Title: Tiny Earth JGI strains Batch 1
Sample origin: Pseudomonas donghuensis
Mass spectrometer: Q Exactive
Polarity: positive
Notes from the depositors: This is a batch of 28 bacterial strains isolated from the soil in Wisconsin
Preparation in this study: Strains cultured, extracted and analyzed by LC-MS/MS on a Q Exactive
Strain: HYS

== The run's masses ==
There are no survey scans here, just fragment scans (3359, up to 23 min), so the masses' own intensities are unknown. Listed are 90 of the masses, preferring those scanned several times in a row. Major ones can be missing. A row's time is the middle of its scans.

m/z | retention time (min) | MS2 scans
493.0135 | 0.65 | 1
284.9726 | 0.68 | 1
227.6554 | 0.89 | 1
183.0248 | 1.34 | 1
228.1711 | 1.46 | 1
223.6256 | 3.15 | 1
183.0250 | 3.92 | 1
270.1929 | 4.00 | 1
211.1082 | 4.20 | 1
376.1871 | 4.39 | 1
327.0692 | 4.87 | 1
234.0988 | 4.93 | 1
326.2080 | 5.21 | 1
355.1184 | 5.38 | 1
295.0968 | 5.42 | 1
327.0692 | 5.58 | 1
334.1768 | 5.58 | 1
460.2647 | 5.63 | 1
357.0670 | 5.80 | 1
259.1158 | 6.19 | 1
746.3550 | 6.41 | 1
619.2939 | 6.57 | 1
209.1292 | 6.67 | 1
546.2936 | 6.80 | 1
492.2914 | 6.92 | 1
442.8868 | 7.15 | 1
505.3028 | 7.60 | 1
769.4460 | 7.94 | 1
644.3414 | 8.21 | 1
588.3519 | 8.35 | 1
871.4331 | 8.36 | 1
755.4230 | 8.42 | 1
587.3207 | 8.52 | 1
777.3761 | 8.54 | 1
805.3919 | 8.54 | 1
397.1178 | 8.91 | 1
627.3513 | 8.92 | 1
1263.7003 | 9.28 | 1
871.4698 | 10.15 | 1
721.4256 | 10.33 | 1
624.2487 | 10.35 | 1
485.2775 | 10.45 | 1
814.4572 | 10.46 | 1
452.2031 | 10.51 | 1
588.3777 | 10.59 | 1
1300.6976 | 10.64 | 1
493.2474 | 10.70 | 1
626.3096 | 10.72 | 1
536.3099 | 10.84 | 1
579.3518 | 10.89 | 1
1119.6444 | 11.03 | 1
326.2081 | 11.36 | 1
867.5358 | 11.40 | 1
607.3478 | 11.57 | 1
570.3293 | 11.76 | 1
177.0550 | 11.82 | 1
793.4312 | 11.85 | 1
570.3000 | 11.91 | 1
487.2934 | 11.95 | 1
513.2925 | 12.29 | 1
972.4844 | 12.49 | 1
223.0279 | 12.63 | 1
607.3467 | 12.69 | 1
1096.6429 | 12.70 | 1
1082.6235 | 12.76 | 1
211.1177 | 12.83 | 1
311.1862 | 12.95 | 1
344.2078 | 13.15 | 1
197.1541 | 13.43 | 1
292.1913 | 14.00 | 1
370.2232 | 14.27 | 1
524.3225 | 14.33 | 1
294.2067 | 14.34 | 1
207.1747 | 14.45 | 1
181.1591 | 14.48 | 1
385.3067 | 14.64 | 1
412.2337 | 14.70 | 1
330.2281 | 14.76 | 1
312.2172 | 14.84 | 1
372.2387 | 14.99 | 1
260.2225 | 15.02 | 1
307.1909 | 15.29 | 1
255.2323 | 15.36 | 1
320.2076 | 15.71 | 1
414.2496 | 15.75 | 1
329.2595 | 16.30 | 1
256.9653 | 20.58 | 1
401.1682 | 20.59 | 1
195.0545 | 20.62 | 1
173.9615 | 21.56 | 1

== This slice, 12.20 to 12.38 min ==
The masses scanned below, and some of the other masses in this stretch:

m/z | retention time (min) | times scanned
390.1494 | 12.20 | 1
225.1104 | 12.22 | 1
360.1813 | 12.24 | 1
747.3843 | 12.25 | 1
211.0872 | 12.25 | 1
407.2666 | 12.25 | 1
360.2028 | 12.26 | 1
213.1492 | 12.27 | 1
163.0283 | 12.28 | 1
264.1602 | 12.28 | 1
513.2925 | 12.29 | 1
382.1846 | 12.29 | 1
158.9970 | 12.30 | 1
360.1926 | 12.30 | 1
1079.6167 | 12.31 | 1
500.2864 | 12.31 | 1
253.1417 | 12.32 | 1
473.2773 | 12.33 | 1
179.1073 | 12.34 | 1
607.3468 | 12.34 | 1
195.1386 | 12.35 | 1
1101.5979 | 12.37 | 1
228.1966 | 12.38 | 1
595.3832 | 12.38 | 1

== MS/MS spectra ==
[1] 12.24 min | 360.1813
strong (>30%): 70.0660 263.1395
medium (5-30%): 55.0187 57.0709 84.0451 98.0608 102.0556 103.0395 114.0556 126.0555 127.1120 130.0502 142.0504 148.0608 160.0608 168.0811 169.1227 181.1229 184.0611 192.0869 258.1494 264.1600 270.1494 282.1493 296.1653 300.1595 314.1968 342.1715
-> Best ion formula, uncertain: C20H26NO5+.
Peak assignments: 342.1715 C20H24NO4+ loss of H2O | 300.1595 C18H22NO3+ loss of C2H4O2 | 296.1653 C19H22NO2+ loss of CH2O2 + H2O | 282.1493 C18H20NO2+ loss of C2H6O3 | 270.1494 C17H20NO2+ loss of C3H6O3 | 264.1600 C15H22NO3+ loss of C5H4O2 | 258.1494 C16H20NO2+ loss of C4H6O3 | 192.0869 C7H14NO5+ loss of C13H12 | 184.0611 C8H10NO4+ loss of C12H16O | 181.1229 C11H17O2+ loss of C9H9NO3 | 169.1227 C10H17O2+ loss of C10H9NO3 | 168.0811 C12H10N+ loss of C8H16O5 | 160.0608 C6H10NO4+ | 148.0608 C5H10NO4+ | 142.0504 C6H8NO3+ | 130.0502 C5H8NO3+ | 127.1120 C8H15O+ | 126.0555 C6H8NO2+ | 114.0556 C5H8NO2+ | 103.0395 C4H7O3+ | 102.0556 C4H8NO2+ | 98.0608 C5H8NO+ | 84.0451 C4H6NO+ | 70.0660 C4H8N+ | 57.0709 C4H9+ | 55.0187 C3H3O+

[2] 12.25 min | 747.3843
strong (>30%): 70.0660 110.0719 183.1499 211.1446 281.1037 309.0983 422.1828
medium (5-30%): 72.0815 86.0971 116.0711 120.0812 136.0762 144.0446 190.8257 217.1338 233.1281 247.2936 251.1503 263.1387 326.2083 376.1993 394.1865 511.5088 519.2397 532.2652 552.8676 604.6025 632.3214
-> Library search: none. Formula: undetermined. Fragments with one fitting formula: 144.0446 C9H6NO+, 136.0762 C8H10NO+, 120.0812 C8H10N+, 116.0711 C5H10NO2+, 110.0719 C5H8N3+, 86.0971 C5H12N+.

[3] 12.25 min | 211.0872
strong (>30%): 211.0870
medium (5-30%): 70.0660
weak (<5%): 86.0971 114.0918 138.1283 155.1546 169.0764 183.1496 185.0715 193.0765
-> Likely formula C13H10N2O ([M+H]+, ion C13H11N2O+).

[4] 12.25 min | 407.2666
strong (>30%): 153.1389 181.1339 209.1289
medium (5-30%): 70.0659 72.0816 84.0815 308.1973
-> Likely formula C21H34N4O4 ([M+H]+, ion C21H35N4O4+).
Peak assignments: 308.1973 C16H26N3O3+ loss of C5H9NO | 209.1289 C11H17N2O2+ loss of C10H18N2O2 | 181.1339 C10H17N2O+ | 153.1389 C9H17N2+ | 84.0815 C5H10N+ | 72.0816 C4H10N+ | 70.0659 C4H8N+

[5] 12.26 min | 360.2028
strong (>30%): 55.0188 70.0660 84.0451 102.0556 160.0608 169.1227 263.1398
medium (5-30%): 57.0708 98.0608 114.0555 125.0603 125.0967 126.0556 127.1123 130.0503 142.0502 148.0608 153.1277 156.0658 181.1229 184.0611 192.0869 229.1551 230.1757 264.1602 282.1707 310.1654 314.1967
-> Likely formula C17H29NO7 ([M+H]+, ion C17H30NO7+).
Peak assignments: 314.1967 C16H28NO5+ loss of CH2O2 | 310.1654 C16H24NO5+ | 282.1707 C15H24NO4+ loss of C2H6O3 | 264.1602 C15H22NO3+ | 230.1757 C12H24NO3+ loss of C5H6O4 | 192.0869 C7H14NO5+ loss of C10H16O2 | 184.0611 C8H10NO4+ loss of C9H20O3 | 181.1229 C11H17O2+ loss of C6H13NO5 | 169.1227 C10H17O2+ loss of C7H13NO5 | 160.0608 C6H10NO4+ | 156.0658 C7H10NO3+ | 153.1277 C10H17O+ | 148.0608 C5H10NO4+ | 142.0502 C6H8NO3+ | 130.0503 C5H8NO3+ | 127.1123 C8H15O+ | 126.0556 C6H8NO2+ | 125.0967 C8H13O+ | 125.0603 C7H9O2+ | 114.0555 C5H8NO2+ | 102.0556 C4H8NO2+ | 98.0608 C5H8NO+ | 84.0451 C4H6NO+ | 70.0660 C4H8N+ | 57.0708 C4H9+ | 55.0188 C3H3O+

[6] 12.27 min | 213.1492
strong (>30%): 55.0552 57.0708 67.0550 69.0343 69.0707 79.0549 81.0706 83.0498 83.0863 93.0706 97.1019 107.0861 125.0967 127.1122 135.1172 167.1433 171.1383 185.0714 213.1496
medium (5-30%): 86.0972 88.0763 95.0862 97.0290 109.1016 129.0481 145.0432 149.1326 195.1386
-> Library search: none. Formula: undetermined. Mass differences fit H2O to 195.1386, C2H2O to 171.1383, CH2O2 to 167.1433, CH2O2 + H2O to 149.1326. Fragments with one fitting formula: 171.1383 C10H19O2+, 167.1433 C11H19O+, 149.1326 C11H17+, 135.1172 C10H15+, 127.1122 C8H15O+, 125.0967 C8H13O+, 109.1016 C8H13+, 107.0861 C8H11+, 97.1019 C7H13+, 97.0290 C5H5O2+, 95.0862 C7H11+, 93.0706 C7H9+, 83.0863 C6H11+, 83.0498 C5H7O+, 81.0706 C6H9+, 79.0549 C6H7+.

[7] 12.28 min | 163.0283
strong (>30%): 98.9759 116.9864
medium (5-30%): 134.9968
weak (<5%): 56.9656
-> Reads as inorganic or metal-containing ion.

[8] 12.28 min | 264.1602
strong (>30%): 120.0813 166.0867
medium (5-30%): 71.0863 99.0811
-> Likely formula C15H21NO3 ([M+H]+, ion C15H22NO3+).
Possible structures for C15H21NO3 [M+H]+ (probability): Phe-C6:0, CCCCCC(=O)NC(Cc1ccccc1)C(=O)O (10%) | 2-(4-methylpentanoylamino)-3-phenylpropanoic acid, CC(C)CCC(=O)NC(Cc1ccccc1)C(=O)O (7%) | something else (83%)
Peak assignments: 166.0867 C9H12NO2+ loss of C6H10O | 120.0813 C8H10N+ loss of C7H12O3 | 99.0811 C6H11O+ loss of C9H11NO2 | 71.0863 C5H11+ loss of C10H11NO3

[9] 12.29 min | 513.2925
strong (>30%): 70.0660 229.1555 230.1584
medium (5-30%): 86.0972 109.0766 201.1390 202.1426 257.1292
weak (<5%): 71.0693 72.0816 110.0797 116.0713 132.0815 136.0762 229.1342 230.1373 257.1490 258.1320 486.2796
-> Best ion formula, uncertain: C27H38N5O5+. The selected precursor is its M+1 isotope peak.

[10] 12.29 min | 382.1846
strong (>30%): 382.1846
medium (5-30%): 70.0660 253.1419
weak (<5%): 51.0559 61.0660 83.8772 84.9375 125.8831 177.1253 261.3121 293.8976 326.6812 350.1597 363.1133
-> Elutes with scan 5, and together they fit one molecule, C17H29NO7, as [M+H]+ there and [M+Na]+ here. That would make the ion C17H29NNaO7+.
Peak assignments: 382.1846 C17H29NNaO7+ precursor | 350.1597 C16H25NNaO6+ loss of CH4O | 253.1419 C12H22NaO4+ loss of C5H7NO3 | 177.1253 C10H18NaO+ | 70.0660 C4H8N+

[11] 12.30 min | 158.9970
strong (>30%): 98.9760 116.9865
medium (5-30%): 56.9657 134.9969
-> Reads as inorganic or metal-containing ion.

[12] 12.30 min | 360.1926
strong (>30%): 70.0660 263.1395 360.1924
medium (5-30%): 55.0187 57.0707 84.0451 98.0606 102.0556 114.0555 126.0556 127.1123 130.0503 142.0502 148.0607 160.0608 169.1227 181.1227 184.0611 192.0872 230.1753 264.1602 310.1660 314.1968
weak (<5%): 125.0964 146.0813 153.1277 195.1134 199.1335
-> [M+H]+ of C19H25N3O4; a weak lead is Pro-Pro-Phe, O=C(O)C(Cc1ccccc1)NC(=O)C1CCCN1C(=O)C1CCCN1 or something close to it. Likely class: Polypeptides. This scan alone may not settle the call.
Peak assignments: 360.1924 C19H26N3O4+ precursor | 264.1602 C15H22NO3+ loss of C4H4N2O | 263.1395 C14H19N2O3+ loss of C5H7NO | 184.0611 C8H10NO4+ loss of C11H16N2 | 181.1227 C11H17O2+ loss of C8H9N3O2 | 169.1227 C10H17O2+ loss of C9H9N3O2 | 160.0608 C6H10NO4+ | 153.1277 C10H17O+ | 148.0607 C5H10NO4+ | 146.0813 C6H12NO3+ | 142.0502 C6H8NO3+ | 130.0503 C5H8NO3+ | 127.1123 C8H15O+ | 126.0556 C6H8NO2+ | 125.0964 C8H13O+ | 114.0555 C5H8NO2+ | 102.0556 C4H8NO2+ | 98.0606 C5H8NO+ | 84.0451 C4H6NO+ | 70.0660 C4H8N+ | 57.0707 C4H9+ | 55.0187 C3H3O+

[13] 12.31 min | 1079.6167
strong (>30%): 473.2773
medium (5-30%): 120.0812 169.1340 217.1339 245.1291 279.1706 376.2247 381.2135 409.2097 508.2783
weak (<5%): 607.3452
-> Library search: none. Formula: undetermined. Fragments with one fitting formula: 169.1340 C9H17N2O+, 120.0812 C8H10N+.

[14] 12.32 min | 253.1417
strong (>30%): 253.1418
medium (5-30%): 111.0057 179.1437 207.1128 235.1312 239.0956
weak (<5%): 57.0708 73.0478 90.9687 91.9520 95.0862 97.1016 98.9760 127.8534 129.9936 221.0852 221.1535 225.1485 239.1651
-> Best ion formula, uncertain: C12H22NaO4+. This ion alone may not settle the call.

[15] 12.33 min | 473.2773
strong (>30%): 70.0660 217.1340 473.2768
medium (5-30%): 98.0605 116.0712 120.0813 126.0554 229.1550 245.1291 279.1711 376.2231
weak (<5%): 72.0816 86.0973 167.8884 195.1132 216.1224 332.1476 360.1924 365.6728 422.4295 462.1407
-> Likely formula C25H36N4O5 ([M+H]+, ion C25H37N4O5+).
Possible structures for C25H36N4O5 [M+H]+ (probability): CC(C)CC(NC(=O)C(Cc1ccccc1)NC(=O)C1CCCN1C(=O)C1CCCN1)C(=O)O (in silico) (16%) | CCC(C)C(NC(=O)C(Cc1ccccc1)NC(=O)C1CCCN1C(=O)C1CCCN1)C(=O)O (in silico) (7%) | something else (77%)
Peak assignments: 473.2768 C25H37N4O5+ precursor | 279.1711 C15H23N2O3+ loss of C10H14N2O2 | 245.1291 C14H17N2O2+ | 229.1550 C11H21N2O3+ | 217.1340 C13H17N2O+ | 195.1132 C10H15N2O2+ | 126.0554 C6H8NO2+ | 120.0813 C8H10N+ | 116.0712 C5H10NO2+ | 98.0605 C5H8NO+ | 86.0973 C5H12N+ | 72.0816 C4H10N+ | 70.0660 C4H8N+

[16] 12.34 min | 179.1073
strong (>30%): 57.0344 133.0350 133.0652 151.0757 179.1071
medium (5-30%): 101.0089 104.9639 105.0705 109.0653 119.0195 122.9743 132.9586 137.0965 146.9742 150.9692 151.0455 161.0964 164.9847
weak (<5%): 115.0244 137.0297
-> Likely formula C11H14O2 ([M+H]+, ion C11H15O2+).
Peak assignments: 179.1071 C11H15O2+ precursor | 161.0964 C11H13O+ loss of H2O | 151.0757 C9H11O2+ loss of C2H4 | 137.0965 C9H13O+ loss of C2H2O | 133.0652 C9H9O+ loss of C2H6O | 109.0653 C7H9O+ loss of C4H6O | 105.0705 C8H9+ loss of C3H6O2 | 57.0344 C3H5O+ loss of C8H10O

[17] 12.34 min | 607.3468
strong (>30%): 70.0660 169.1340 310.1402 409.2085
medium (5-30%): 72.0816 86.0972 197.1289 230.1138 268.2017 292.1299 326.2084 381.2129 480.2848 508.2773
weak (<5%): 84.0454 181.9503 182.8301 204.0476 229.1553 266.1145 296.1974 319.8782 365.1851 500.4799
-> Best ion formula, uncertain: C29H47N6O8+.
Peak assignments: 508.2773 C24H38N5O7+ loss of C5H9NO | 409.2085 C19H29N4O6+ loss of C10H18N2O2 | 326.2084 C16H28N3O4+ | 310.1402 C14H20N3O5+ | 296.1974 C15H26N3O3+ | 292.1299 C14H18N3O4+ | 266.1145 C12H16N3O4+ | 230.1138 C9H16N3O4+ | 229.1553 C11H21N2O3+ | 197.1289 C10H17N2O2+ | 169.1340 C9H17N2O+ | 86.0972 C5H12N+ | 72.0816 C4H10N+ | 70.0660 C4H8N+

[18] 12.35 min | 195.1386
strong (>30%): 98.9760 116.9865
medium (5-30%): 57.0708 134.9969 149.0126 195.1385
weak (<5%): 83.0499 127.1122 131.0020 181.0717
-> Best ion formula, uncertain: C12H19O2+. Much of the strong signal is not assigned to this ion.

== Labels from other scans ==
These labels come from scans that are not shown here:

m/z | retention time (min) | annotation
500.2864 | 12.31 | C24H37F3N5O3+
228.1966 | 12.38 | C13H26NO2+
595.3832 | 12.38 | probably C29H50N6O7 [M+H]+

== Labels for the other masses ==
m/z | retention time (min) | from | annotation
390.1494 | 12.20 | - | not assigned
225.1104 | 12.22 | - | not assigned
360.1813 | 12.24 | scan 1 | tentatively C20H26NO5+
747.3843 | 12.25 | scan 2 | not assigned
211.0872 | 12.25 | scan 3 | probably C13H10N2O [M+H]+
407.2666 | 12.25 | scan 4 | probably C21H34N4O4 [M+H]+
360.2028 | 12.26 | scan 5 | probably C17H29NO7 [M+H]+
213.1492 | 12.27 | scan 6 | not assigned
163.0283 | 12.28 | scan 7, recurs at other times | probably an inorganic or metal-containing ion (perhaps background, or a peak's tail)
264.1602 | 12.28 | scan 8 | probably C15H21NO3 [M+H]+
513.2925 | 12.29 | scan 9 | perhaps an isotope peak of C27H38N5O5+
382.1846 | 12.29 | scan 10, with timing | probably [M+Na]+ of the molecule that gives 360.2028 (C17H29NO7)
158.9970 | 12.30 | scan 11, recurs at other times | probably an inorganic or metal-containing ion (perhaps background, or a peak's tail)
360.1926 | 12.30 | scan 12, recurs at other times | tentatively Pro-Pro-Phe or an isomer, C19H25N3O4 [M+H]+ (perhaps background, or a peak's tail)
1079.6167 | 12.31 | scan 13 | not assigned
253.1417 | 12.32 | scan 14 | tentatively C12H22NaO4+
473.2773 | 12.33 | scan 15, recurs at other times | probably C25H36N4O5 [M+H]+ (perhaps background, or a peak's tail)
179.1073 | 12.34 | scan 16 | probably C11H14O2 [M+H]+
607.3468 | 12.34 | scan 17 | tentatively C29H47N6O8+
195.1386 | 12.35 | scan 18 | tentatively C12H19O2+ (the spectrum may be mixed)
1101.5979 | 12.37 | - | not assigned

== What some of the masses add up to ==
- At 12.26 min, 2 masses probably come from one molecule, C17H29NO7: 360.2028 [M+H]+ and 382.1846 [M+Na]+.